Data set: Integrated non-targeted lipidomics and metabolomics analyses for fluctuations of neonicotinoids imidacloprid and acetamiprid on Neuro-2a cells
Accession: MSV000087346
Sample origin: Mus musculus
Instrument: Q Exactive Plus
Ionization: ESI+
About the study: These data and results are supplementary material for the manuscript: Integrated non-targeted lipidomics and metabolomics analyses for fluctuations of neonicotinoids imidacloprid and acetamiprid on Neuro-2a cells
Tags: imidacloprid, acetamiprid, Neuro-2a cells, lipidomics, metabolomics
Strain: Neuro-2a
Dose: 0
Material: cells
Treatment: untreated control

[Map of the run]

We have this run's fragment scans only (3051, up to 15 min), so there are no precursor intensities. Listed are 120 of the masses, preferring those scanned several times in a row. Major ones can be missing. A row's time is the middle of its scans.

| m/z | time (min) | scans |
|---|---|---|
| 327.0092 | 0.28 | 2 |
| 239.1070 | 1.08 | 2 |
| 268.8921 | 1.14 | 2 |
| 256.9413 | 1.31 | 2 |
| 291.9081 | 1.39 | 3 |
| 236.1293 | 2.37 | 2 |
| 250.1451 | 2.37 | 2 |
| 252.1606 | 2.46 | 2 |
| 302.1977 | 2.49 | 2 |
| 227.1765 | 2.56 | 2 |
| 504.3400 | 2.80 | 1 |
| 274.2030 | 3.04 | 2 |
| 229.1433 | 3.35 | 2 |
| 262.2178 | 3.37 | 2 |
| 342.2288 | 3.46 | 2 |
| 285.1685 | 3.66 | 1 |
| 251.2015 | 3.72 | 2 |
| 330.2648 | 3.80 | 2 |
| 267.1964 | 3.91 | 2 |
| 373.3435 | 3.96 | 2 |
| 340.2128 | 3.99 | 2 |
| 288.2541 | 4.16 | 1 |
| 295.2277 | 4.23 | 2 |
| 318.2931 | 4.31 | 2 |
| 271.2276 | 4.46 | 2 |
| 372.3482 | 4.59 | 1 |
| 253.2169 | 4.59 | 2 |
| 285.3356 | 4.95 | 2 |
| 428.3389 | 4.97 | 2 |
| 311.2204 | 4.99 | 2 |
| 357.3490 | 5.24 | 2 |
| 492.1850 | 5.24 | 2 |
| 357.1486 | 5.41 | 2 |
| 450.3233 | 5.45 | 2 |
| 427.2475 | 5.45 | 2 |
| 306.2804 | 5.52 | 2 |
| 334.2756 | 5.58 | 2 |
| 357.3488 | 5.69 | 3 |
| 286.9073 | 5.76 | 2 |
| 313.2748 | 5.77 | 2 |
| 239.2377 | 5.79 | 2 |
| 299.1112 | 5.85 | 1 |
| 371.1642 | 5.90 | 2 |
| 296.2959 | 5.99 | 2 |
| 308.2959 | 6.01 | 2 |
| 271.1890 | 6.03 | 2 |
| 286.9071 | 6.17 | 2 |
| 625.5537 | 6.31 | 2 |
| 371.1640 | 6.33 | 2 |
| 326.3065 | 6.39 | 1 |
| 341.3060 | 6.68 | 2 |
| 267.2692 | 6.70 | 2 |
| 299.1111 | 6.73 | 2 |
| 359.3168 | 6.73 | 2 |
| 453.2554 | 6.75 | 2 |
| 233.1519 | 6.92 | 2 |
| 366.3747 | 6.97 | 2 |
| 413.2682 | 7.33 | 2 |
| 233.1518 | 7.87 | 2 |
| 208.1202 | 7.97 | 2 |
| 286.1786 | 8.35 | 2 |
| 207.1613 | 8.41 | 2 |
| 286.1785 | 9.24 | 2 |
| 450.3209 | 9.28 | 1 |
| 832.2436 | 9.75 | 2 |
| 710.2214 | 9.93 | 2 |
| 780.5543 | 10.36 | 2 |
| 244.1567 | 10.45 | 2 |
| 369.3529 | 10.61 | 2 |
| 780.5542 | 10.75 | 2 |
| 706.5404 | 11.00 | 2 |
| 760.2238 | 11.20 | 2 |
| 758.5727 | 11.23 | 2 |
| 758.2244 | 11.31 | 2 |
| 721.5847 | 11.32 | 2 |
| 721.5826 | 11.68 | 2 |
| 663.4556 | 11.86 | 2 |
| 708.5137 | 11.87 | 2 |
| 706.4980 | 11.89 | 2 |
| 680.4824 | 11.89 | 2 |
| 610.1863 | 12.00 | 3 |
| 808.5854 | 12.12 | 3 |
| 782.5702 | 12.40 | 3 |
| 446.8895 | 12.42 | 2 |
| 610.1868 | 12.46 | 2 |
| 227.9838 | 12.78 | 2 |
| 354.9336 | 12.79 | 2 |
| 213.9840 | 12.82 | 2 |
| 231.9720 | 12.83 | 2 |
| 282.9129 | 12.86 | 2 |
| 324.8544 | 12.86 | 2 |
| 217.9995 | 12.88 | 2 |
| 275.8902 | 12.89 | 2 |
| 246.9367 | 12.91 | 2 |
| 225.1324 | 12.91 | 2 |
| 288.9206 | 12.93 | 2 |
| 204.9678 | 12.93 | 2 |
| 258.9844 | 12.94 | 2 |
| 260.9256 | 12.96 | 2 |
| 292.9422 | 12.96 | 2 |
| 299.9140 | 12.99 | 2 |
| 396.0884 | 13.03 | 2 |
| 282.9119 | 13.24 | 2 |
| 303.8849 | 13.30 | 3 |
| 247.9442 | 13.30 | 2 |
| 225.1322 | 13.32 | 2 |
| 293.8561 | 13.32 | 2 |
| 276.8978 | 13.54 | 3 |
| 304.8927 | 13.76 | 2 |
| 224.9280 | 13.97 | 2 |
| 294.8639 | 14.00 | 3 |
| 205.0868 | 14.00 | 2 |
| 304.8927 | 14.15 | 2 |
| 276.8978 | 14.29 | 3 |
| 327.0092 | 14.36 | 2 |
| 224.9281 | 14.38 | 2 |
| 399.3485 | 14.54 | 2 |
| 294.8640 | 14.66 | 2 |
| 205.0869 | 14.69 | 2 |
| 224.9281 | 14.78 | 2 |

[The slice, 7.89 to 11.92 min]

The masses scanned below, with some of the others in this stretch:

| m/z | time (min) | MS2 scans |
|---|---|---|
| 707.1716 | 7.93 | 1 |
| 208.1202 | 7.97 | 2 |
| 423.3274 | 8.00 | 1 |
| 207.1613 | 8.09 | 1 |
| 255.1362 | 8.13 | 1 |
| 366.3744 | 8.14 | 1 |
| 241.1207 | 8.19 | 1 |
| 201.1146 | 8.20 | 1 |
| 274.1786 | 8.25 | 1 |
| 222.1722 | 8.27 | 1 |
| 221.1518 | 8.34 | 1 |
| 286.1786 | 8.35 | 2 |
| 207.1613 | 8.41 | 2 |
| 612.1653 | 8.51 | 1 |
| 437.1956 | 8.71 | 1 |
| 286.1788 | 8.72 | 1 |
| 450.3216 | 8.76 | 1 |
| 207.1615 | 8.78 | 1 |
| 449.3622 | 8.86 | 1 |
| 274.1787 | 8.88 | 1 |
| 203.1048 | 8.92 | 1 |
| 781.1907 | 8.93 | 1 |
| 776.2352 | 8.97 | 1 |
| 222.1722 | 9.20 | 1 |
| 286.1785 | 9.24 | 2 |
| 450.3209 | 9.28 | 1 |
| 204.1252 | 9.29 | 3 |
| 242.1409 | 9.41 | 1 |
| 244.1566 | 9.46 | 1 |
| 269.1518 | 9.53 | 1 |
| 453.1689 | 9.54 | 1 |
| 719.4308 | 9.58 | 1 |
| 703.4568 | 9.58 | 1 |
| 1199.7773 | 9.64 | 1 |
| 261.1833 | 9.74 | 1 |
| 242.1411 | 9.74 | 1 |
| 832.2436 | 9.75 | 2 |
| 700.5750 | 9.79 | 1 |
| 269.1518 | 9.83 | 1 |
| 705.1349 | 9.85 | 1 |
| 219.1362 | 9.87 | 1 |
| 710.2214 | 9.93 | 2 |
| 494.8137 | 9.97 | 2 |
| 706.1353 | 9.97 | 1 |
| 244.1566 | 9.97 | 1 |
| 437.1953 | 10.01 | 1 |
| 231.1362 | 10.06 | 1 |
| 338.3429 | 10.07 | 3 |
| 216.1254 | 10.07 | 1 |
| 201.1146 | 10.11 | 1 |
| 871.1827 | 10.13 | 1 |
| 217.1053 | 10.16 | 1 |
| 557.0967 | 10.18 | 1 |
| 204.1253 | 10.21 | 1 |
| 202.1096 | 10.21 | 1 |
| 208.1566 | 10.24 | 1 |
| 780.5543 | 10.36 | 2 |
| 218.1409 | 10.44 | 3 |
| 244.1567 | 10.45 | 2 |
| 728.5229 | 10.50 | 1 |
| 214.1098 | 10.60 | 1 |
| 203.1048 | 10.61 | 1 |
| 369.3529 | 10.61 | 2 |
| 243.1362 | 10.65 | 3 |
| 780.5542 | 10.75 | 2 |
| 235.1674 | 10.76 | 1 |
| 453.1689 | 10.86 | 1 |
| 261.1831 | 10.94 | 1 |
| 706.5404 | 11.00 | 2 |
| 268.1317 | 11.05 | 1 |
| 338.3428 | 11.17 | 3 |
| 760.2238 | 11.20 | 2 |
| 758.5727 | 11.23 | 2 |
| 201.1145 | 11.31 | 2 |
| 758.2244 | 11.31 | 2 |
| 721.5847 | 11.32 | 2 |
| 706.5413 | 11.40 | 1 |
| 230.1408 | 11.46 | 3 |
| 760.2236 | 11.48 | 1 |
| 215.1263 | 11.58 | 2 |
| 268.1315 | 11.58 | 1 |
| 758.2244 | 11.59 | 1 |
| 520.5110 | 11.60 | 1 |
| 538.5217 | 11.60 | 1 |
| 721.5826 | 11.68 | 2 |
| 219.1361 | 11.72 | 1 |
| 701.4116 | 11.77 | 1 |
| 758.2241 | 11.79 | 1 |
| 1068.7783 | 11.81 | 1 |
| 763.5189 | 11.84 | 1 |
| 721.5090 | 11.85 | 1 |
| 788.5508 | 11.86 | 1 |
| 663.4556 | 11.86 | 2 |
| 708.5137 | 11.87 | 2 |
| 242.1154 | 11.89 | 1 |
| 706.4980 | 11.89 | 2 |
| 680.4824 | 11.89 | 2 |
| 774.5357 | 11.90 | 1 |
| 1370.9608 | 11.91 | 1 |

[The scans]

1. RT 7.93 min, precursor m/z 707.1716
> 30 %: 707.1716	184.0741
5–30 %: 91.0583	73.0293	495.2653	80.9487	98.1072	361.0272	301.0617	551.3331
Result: Low-mass fragments fit 73.0293 C3H5O2+. No confident formula. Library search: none.

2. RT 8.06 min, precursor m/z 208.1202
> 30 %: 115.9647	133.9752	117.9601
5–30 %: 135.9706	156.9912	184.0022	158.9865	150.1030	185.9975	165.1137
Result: Low-mass fragments fit 150.1030 C8H12N3+. No confident formula. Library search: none.

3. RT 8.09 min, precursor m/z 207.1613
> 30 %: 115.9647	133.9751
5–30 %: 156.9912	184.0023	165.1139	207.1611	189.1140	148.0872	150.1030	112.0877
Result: Mass differences fit C3H6 to 165.1139. Low-mass fragments fit 150.1030 C8H12N3+, 112.0877 C5H10N3+. No confident formula. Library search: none.

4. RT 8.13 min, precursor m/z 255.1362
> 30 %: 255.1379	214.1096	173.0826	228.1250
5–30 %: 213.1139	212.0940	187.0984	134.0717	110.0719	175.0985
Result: Mass differences fit HCN to 228.1250. Candidate ion formulas, none certain: C13H15N6+, score 0.70. Top candidate: [M+H]+ of C13H14N6. Under C13H15N6+: assigned product ions: 228.1250 C12H14N5+, 214.1096 C11H12N5+, 213.1139 C12H13N4+, 212.0940 C11H10N5+, 187.0984 C10H11N4+, 175.0985 C9H11N4+, 173.0826 C9H9N4+, 134.0717 C7H8N3+, 110.0719 C5H8N3+. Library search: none.

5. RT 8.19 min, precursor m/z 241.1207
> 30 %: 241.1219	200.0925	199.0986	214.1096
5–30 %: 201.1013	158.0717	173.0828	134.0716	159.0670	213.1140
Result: Mass differences fit HCN to 214.1096. Low-mass fragments fit 158.0717 C9H8N3+, 134.0716 C7H8N3+. No confident formula. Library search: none.

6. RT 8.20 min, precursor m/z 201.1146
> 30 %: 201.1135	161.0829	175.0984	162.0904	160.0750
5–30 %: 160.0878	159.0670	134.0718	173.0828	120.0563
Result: Tentative composition C11H13N4+. This spectrum alone may not be enough to confirm it.
Peaks: 120.0563 C6H6N3+ loss of C5H7N; 134.0718 C7H8N3+ loss of C4H5N; 159.0670 C8H7N4+ loss of C3H6; 160.0750 C8H8N4+•; 160.0878 C9H10N3+ loss of C2H3N; 161.0829 C8H9N4+ loss of C3H4; 162.0904 C8H10N4+•; 173.0828 C9H9N4+ loss of C2H4; 175.0984 C9H11N4+ loss of C2H2; 201.1135 C11H13N4+ precursor

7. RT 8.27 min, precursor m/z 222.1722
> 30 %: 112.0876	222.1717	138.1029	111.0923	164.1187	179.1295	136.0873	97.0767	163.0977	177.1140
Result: Tentative composition C11H20N5+. This spectrum alone may not be enough to confirm it.
Peaks: 97.0767 C5H9N2+ loss of C6H11N3; 111.0923 C6H11N2+ loss of C5H9N3; 112.0876 C5H10N3+ loss of C6H10N2; 136.0873 C7H10N3+ loss of C4H10N2; 138.1029 C7H12N3+ loss of C4H8N2; 164.1187 C9H14N3+ loss of C2H6N2; 179.1295 C9H15N4+ loss of C2H5N; 222.1717 C11H20N5+ precursor

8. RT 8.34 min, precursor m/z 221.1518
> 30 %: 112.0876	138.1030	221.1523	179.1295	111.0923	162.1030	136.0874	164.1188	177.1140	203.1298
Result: Ion C10H17N6+, likely [M+H]+ of C10H16N6; structure open.
Peaks: 111.0923 C6H11N2+ loss of C4H6N4; 112.0876 C5H10N3+ loss of C5H7N3; 136.0874 C7H10N3+ loss of C3H7N3; 138.1030 C7H12N3+ loss of C3H5N3; 162.1030 C9H12N3+ loss of CH5N3; 164.1188 C9H14N3+ loss of CH3N3; 179.1295 C9H15N4+ loss of CH2N2; 221.1523 C10H17N6+ precursor

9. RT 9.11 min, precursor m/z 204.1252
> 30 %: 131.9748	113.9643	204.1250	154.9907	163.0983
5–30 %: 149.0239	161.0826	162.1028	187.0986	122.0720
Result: Tentative composition C10H14N5+. This ion alone may not settle the call.

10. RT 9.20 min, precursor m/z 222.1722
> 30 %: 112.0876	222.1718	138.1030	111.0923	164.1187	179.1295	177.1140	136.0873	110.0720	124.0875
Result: Tentative composition C11H20N5+. This spectrum alone may not be enough to confirm it.
Peaks: 110.0720 C5H8N3+ loss of C6H12N2; 111.0923 C6H11N2+ loss of C5H9N3; 112.0876 C5H10N3+ loss of C6H10N2; 124.0875 C6H10N3+ loss of C5H10N2; 136.0873 C7H10N3+ loss of C4H10N2; 138.1030 C7H12N3+ loss of C4H8N2; 164.1187 C9H14N3+ loss of C2H6N2; 179.1295 C9H15N4+ loss of C2H5N; 222.1718 C11H20N5+ precursor

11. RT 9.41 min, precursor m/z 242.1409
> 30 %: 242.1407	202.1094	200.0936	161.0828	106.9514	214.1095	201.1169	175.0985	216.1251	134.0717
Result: Mass differences fit C2H4 to 214.1095, C3H6 to 200.0936. Low-mass fragments fit 161.0828 C8H9N4+, 134.0717 C7H8N3+. No confident formula. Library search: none.

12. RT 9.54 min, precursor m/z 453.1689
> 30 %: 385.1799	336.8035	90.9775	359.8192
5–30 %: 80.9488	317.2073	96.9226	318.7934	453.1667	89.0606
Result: Low-mass fragments fit 89.0606 C4H9O2+. No confident formula. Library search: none.

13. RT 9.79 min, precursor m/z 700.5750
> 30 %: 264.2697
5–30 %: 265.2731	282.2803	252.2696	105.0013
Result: [M+H]+ of HexCer 18:1;O2/16:0, C40H77NO8 (rule-based lipid annotation). Double-bond positions are not determined.
Peaks: 252.2696 C17H34N+; 264.2697 C18H34N+; 282.2803 C18H36NO+

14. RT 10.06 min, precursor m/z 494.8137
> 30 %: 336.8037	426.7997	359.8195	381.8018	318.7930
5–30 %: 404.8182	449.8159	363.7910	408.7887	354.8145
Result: Likely inorganic or metal-containing ion.

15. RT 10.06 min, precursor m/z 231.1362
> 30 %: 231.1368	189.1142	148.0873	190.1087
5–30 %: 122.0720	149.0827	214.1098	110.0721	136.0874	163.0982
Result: Tentative composition C11H15N6+. This scan alone may not settle the call.
Peaks: 110.0721 C5H8N3+ loss of C6H7N3; 122.0720 C6H8N3+ loss of C5H7N3; 136.0874 C7H10N3+ loss of C4H5N3; 148.0873 C8H10N3+ loss of C3H5N3; 149.0827 C7H9N4+ loss of C4H6N2; 163.0982 C8H11N4+ loss of C3H4N2; 189.1142 C10H13N4+ loss of CH2N2; 214.1098 C11H12N5+ loss of NH3; 231.1368 C11H15N6+ precursor

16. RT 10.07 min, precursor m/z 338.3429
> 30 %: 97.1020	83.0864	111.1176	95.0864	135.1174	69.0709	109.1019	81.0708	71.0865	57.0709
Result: Ion C22H44NO+, likely [M+H]+ of C22H43NO; structure open. Likely class: Fatty Acyls.
Peaks: 57.0709 C4H9+; 69.0709 C5H9+; 71.0865 C5H11+; 81.0708 C6H9+; 83.0864 C6H11+; 95.0864 C7H11+; 97.1020 C7H13+; 109.1019 C8H13+; 111.1176 C8H15+; 135.1174 C10H15+

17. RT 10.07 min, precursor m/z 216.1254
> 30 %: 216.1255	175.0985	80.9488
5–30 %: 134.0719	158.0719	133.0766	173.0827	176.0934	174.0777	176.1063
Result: Tentative composition C11H14N5+. This spectrum alone may not be enough to confirm it.
Peaks: 133.0766 C8H9N2+ loss of C3H5N3; 134.0719 C7H8N3+ loss of C4H6N2; 158.0719 C9H8N3+ loss of C2H6N2; 173.0827 C9H9N4+ loss of C2H5N; 174.0777 C8H8N5+ loss of C3H6; 175.0985 C9H11N4+ loss of C2H3N; 176.0934 C8H10N5+ loss of C3H4; 176.1063 C9H12N4+•; 216.1255 C11H14N5+ precursor

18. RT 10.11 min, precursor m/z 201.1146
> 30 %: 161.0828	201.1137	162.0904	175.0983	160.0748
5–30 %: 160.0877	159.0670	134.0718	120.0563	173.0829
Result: Tentative composition C11H13N4+. This spectrum alone may not be enough to confirm it.
Peaks: 120.0563 C6H6N3+ loss of C5H7N; 134.0718 C7H8N3+ loss of C4H5N; 159.0670 C8H7N4+ loss of C3H6; 160.0748 C8H8N4+•; 160.0877 C9H10N3+ loss of C2H3N; 161.0828 C8H9N4+ loss of C3H4; 162.0904 C8H10N4+•; 173.0829 C9H9N4+ loss of C2H4; 175.0983 C9H11N4+ loss of C2H2; 201.1137 C11H13N4+ precursor

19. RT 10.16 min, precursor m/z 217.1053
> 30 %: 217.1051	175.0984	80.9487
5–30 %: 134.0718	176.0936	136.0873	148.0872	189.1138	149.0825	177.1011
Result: Low-mass fragments fit 136.0873 C7H10N3+, 134.0718 C7H8N3+. No confident formula. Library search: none.

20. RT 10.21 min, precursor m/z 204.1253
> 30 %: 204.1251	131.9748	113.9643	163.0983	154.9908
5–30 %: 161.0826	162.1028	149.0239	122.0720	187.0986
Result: Tentative composition C10H14N5+. This spectrum alone may not be enough to confirm it.
Peaks: 122.0720 C6H8N3+ loss of C4H6N2; 161.0826 C8H9N4+ loss of C2H5N; 162.1028 C9H12N3+ loss of CH2N2; 163.0983 C8H11N4+ loss of C2H3N; 187.0986 C10H11N4+ loss of NH3; 204.1251 C10H14N5+ precursor

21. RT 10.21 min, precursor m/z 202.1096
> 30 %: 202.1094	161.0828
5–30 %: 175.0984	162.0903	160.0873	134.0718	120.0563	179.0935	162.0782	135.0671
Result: Composition C10H12N5+; not identified further. This scan alone may not settle the call.
Peaks: 120.0563 C6H6N3+ loss of C4H6N2; 134.0718 C7H8N3+ loss of C3H4N2; 135.0671 C6H7N4+ loss of C4H5N; 160.0873 C9H10N3+ loss of CH2N2; 161.0828 C8H9N4+ loss of C2H3N; 162.0782 C7H8N5+ loss of C3H4; 162.0903 C8H10N4+•; 175.0984 C9H11N4+ loss of HCN; 202.1094 C10H12N5+ precursor

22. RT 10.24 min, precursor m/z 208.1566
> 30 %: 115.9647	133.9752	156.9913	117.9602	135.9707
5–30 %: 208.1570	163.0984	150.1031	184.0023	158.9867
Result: Tentative composition C10H18N5+. This spectrum alone may not be enough to confirm it. Some main peaks are unassigned, so the spectrum may be mixed.

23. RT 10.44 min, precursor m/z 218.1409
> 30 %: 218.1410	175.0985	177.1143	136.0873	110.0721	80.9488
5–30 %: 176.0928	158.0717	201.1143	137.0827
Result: Tentative composition C11H16N5+.
Peaks: 110.0721 C5H8N3+ loss of C6H8N2; 136.0873 C7H10N3+ loss of C4H6N2; 137.0827 C6H9N4+ loss of C5H7N; 158.0717 C9H8N3+ loss of C2H8N2; 175.0985 C9H11N4+ loss of C2H5N; 201.1143 C11H13N4+ loss of NH3; 218.1410 C11H16N5+ precursor

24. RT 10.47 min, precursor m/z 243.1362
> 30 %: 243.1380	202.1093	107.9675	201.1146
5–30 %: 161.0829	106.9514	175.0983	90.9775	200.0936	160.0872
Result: Composition C12H15N6+; not identified further. This ion alone may not settle the call.
Peaks: 160.0872 C9H10N3+ loss of C3H5N3; 161.0829 C8H9N4+ loss of C4H6N2; 175.0983 C9H11N4+ loss of C3H4N2; 200.0936 C10H10N5+ loss of C2H5N; 201.1146 C11H13N4+ loss of CH2N2; 202.1093 C10H12N5+ loss of C2H3N; 243.1380 C12H15N6+ precursor

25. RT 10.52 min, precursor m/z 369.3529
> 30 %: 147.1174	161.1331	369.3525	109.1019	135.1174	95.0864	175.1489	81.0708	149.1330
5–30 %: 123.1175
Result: Composition C27H45+; not identified further. Likely class: Steroids and steroid derivatives.
Peaks: 81.0708 C6H9+; 95.0864 C7H11+; 109.1019 C8H13+; 123.1175 C9H15+; 135.1174 C10H15+; 147.1174 C11H15+; 149.1330 C11H17+; 161.1331 C12H17+; 175.1489 C13H19+ loss of C14H26; 369.3525 C27H45+ precursor

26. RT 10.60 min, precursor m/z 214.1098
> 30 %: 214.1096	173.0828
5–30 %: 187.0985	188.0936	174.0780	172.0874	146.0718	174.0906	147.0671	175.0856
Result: Tentative composition C11H12N5+. This ion alone may not settle the call.
Peaks: 146.0718 C8H8N3+ loss of C3H4N2; 147.0671 C7H7N4+ loss of C4H5N; 172.0874 C10H10N3+ loss of CH2N2; 173.0828 C9H9N4+ loss of C2H3N; 174.0780 C8H8N5+ loss of C3H4; 174.0906 C9H10N4+•; 175.0856 C8H9N5+•; 187.0985 C10H11N4+ loss of HCN; 188.0936 C9H10N5+ loss of C2H2; 214.1096 C11H12N5+ precursor

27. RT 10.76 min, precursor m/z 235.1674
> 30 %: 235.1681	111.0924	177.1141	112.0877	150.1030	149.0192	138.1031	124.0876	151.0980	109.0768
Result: Tentative composition C11H19N6+. This ion alone may not settle the call.
Peaks: 109.0768 C6H9N2+ loss of C5H10N4; 111.0924 C6H11N2+ loss of C5H8N4; 112.0877 C5H10N3+ loss of C6H9N3; 124.0876 C6H10N3+ loss of C5H9N3; 138.1031 C7H12N3+ loss of C4H7N3; 150.1030 C8H12N3+ loss of C3H7N3; 151.0980 C7H11N4+ loss of C4H8N2; 235.1681 C11H19N6+ precursor

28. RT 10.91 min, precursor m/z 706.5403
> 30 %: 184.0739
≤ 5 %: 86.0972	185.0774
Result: Ion C38H77NO8P+, likely [M+H]+ of C38H76NO8P; structure open. Likely class: Glycerophospholipids.
Peaks: 86.0972 C5H12N+; 184.0739 C5H15NO4P+

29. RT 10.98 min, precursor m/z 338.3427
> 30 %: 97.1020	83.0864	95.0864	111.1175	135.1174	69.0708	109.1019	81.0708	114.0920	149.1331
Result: Ion C22H44NO+, likely [M+H]+ of C22H43NO; structure open. Likely class: Fatty Acyls.
Peaks: 69.0708 C5H9+; 81.0708 C6H9+; 83.0864 C6H11+; 95.0864 C7H11+; 97.1020 C7H13+; 109.1019 C8H13+; 111.1175 C8H15+; 114.0920 C6H12NO+; 135.1174 C10H15+; 149.1331 C11H17+

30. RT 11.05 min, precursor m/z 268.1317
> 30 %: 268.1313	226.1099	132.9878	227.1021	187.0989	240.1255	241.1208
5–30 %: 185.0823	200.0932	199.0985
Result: Mass differences fit HCN to 241.1208. No confident formula. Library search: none.

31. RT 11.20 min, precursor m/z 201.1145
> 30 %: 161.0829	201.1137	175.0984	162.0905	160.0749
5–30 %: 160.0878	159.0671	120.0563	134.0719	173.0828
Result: Formula only (level 4): ion C11H13N4+; adduct uncertain.
Peaks: 120.0563 C6H6N3+ loss of C5H7N; 134.0719 C7H8N3+ loss of C4H5N; 159.0671 C8H7N4+ loss of C3H6; 160.0749 C8H8N4+•; 160.0878 C9H10N3+ loss of C2H3N; 161.0829 C8H9N4+ loss of C3H4; 162.0905 C8H10N4+•; 173.0828 C9H9N4+ loss of C2H4; 175.0984 C9H11N4+ loss of C2H2; 201.1137 C11H13N4+ precursor

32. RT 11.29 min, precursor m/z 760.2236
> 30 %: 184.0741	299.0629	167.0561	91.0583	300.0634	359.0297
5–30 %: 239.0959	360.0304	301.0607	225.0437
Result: Likely siloxane background ion.

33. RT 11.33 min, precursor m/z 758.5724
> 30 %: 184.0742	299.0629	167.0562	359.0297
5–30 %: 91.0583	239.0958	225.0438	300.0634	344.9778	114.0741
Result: Fragments are those of a phosphatidylcholine. Mass fits PC 34:2, C42H80NO8P, as [M+H]+.
Peaks: 184.0742 C5H15NO4P+; 239.0958 C15H13NO2+•

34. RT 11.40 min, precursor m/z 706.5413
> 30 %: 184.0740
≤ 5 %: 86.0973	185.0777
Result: PC 30:0, C38H76NO8P, [M+H]+; phosphatidylcholine by its class-specific fragments.
Peaks: 86.0973 C5H12N+; 184.0740 C5H15NO4P+

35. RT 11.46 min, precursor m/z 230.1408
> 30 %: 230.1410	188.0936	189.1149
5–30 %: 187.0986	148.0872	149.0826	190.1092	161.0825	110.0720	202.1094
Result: Tentative composition C12H16N5+. This ion alone may not settle the call.
Peaks: 110.0720 C5H8N3+ loss of C7H8N2; 148.0872 C8H10N3+ loss of C4H6N2; 149.0826 C7H9N4+ loss of C5H7N; 161.0825 C8H9N4+ loss of C4H7N; 187.0986 C10H11N4+ loss of C2H5N; 188.0936 C9H10N5+ loss of C3H6; 189.1149 C10H13N4+ loss of C2H3N; 190.1092 C9H12N5+ loss of C3H4; 202.1094 C10H12N5+ loss of C2H4; 230.1410 C12H16N5+ precursor

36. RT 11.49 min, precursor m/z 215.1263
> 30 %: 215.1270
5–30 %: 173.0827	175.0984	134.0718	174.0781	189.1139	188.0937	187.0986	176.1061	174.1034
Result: Low-mass fragments fit 134.0718 C7H8N3+. No confident formula. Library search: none.

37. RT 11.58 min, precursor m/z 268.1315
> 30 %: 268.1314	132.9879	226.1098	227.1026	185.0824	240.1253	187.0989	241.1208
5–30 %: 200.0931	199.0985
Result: Mass differences fit HCN to 241.1208. No confident formula. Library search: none.

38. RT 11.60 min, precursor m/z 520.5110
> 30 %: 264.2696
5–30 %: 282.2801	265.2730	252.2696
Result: [M+H-H2O]+ of Cer 18:1;O2/16:0, C34H67NO3 (rule-based lipid annotation).
Peaks: 252.2696 C17H34N+; 264.2696 C18H34N+; 282.2801 C18H36NO+

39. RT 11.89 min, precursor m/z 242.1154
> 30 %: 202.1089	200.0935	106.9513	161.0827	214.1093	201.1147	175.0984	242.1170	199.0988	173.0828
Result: No confident formula. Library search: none.

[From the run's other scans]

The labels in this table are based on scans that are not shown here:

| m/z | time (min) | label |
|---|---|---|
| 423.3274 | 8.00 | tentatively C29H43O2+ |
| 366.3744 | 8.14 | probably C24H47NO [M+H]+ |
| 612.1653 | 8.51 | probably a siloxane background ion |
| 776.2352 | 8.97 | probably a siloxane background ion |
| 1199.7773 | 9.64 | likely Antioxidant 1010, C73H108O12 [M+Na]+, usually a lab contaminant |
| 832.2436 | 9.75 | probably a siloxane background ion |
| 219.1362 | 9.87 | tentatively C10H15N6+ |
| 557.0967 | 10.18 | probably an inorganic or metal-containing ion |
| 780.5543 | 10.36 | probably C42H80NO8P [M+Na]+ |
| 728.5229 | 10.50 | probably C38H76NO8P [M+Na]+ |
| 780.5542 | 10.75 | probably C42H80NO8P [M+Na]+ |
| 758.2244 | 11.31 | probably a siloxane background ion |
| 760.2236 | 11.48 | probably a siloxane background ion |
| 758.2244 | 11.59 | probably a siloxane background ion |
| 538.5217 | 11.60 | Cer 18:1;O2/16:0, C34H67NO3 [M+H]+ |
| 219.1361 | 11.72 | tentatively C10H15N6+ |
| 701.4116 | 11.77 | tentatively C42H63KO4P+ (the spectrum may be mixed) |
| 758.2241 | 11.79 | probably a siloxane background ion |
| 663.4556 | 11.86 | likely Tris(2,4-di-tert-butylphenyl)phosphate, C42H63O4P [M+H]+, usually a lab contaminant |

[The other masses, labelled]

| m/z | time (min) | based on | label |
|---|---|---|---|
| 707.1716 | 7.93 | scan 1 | no label |
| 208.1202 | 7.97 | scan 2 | no label |
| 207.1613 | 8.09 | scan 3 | no label |
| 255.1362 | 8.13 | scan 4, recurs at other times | no label (perhaps background, or a peak's tail) |
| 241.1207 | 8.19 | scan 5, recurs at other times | no label (perhaps background, or a peak's tail) |
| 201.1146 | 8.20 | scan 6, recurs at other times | tentatively C11H13N4+ (perhaps background, or a peak's tail) |
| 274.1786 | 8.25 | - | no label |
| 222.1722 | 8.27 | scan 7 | tentatively C11H20N5+ |
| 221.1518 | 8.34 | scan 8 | probably C10H16N6 [M+H]+ |
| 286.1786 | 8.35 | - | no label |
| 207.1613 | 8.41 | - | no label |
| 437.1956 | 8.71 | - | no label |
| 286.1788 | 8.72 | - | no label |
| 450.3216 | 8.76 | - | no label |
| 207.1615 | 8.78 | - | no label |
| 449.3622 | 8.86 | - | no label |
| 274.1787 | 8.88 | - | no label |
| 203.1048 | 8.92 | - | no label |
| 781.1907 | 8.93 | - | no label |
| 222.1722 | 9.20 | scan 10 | tentatively C11H20N5+ |
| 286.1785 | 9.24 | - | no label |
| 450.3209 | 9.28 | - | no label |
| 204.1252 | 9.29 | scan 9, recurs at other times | tentatively C10H14N5+ (perhaps background, or a peak's tail) |
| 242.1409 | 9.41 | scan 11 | no label |
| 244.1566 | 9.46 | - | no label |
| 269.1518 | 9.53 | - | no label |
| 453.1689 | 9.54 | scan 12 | no label |
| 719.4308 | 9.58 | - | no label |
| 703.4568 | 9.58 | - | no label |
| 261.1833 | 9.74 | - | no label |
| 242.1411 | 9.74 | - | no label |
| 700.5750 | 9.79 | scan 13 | HexCer 18:1;O2/16:0, C40H77NO8 [M+H]+ |
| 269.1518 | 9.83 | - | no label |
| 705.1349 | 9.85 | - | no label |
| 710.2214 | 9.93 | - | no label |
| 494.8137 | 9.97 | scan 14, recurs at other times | probably an inorganic or metal-containing ion (perhaps background, or a peak's tail) |
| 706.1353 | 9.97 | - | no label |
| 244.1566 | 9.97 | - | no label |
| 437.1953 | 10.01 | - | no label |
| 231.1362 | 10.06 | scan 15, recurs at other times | tentatively C11H15N6+ (perhaps background, or a peak's tail) |
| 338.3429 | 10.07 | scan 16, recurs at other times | probably C22H43NO [M+H]+ (perhaps background, or a peak's tail) |
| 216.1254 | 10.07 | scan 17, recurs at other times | tentatively C11H14N5+ (perhaps background, or a peak's tail) |
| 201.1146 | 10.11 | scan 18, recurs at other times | tentatively C11H13N4+ (perhaps background, or a peak's tail) |
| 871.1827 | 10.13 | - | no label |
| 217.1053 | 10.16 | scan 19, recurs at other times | no label (perhaps background, or a peak's tail) |
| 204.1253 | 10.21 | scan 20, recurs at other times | tentatively C10H14N5+ (perhaps background, or a peak's tail) |
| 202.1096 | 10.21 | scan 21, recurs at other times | probably C10H12N5+ (perhaps background, or a peak's tail) |
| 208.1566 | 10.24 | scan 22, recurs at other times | tentatively C10H18N5+ (the spectrum may be mixed) (perhaps background, or a peak's tail) |
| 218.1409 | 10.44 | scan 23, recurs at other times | tentatively C11H16N5+ (perhaps background, or a peak's tail) |
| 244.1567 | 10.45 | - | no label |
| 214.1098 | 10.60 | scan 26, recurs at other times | tentatively C11H12N5+ (perhaps background, or a peak's tail) |
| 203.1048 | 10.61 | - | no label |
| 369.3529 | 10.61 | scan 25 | C27H45+ |
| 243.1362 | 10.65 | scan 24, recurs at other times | probably C12H15N6+ (perhaps background, or a peak's tail) |
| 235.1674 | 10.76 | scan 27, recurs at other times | tentatively C11H19N6+ (perhaps background, or a peak's tail) |
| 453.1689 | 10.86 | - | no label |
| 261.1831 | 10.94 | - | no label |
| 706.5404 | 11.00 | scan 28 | probably C38H76NO8P [M+H]+ |
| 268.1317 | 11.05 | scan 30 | no label |
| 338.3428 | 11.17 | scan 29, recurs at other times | probably C22H43NO [M+H]+ (perhaps background, or a peak's tail) |
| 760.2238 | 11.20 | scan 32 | probably a siloxane background ion |
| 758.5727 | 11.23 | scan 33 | PC 34:2, C42H80NO8P [M+H]+ |
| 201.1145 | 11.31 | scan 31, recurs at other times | C11H13N4+ (perhaps background, or a peak's tail) |
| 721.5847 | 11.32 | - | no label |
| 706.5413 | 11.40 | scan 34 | PC 30:0, C38H76NO8P [M+H]+ |
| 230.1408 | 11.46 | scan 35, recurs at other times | tentatively C12H16N5+ (perhaps background, or a peak's tail) |
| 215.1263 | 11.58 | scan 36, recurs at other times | no label (perhaps background, or a peak's tail) |
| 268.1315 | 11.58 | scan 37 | no label |
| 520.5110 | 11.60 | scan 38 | Cer 18:1;O2/16:0, C34H67NO3 [M+H-H2O]+ |
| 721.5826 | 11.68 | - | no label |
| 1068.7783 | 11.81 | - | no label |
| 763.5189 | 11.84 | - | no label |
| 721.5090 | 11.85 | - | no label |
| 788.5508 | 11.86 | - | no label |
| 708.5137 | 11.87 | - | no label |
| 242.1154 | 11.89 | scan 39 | no label |
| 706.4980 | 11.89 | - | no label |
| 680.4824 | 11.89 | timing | probably [M+NH4]+ of the molecule that gives 663.4556 (likely Tris(2,4-di-tert-butylphenyl)phosphate), usually a lab contaminant |
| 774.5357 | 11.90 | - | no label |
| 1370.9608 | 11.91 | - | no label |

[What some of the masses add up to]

- At 11.86 min, 2 masses probably come from one molecule, likely Tris(2,4-di-tert-butylphenyl)phosphate (C42H63O4P), usually a lab contaminant: 663.4556 [M+H]+ and 680.4824 [M+NH4]+.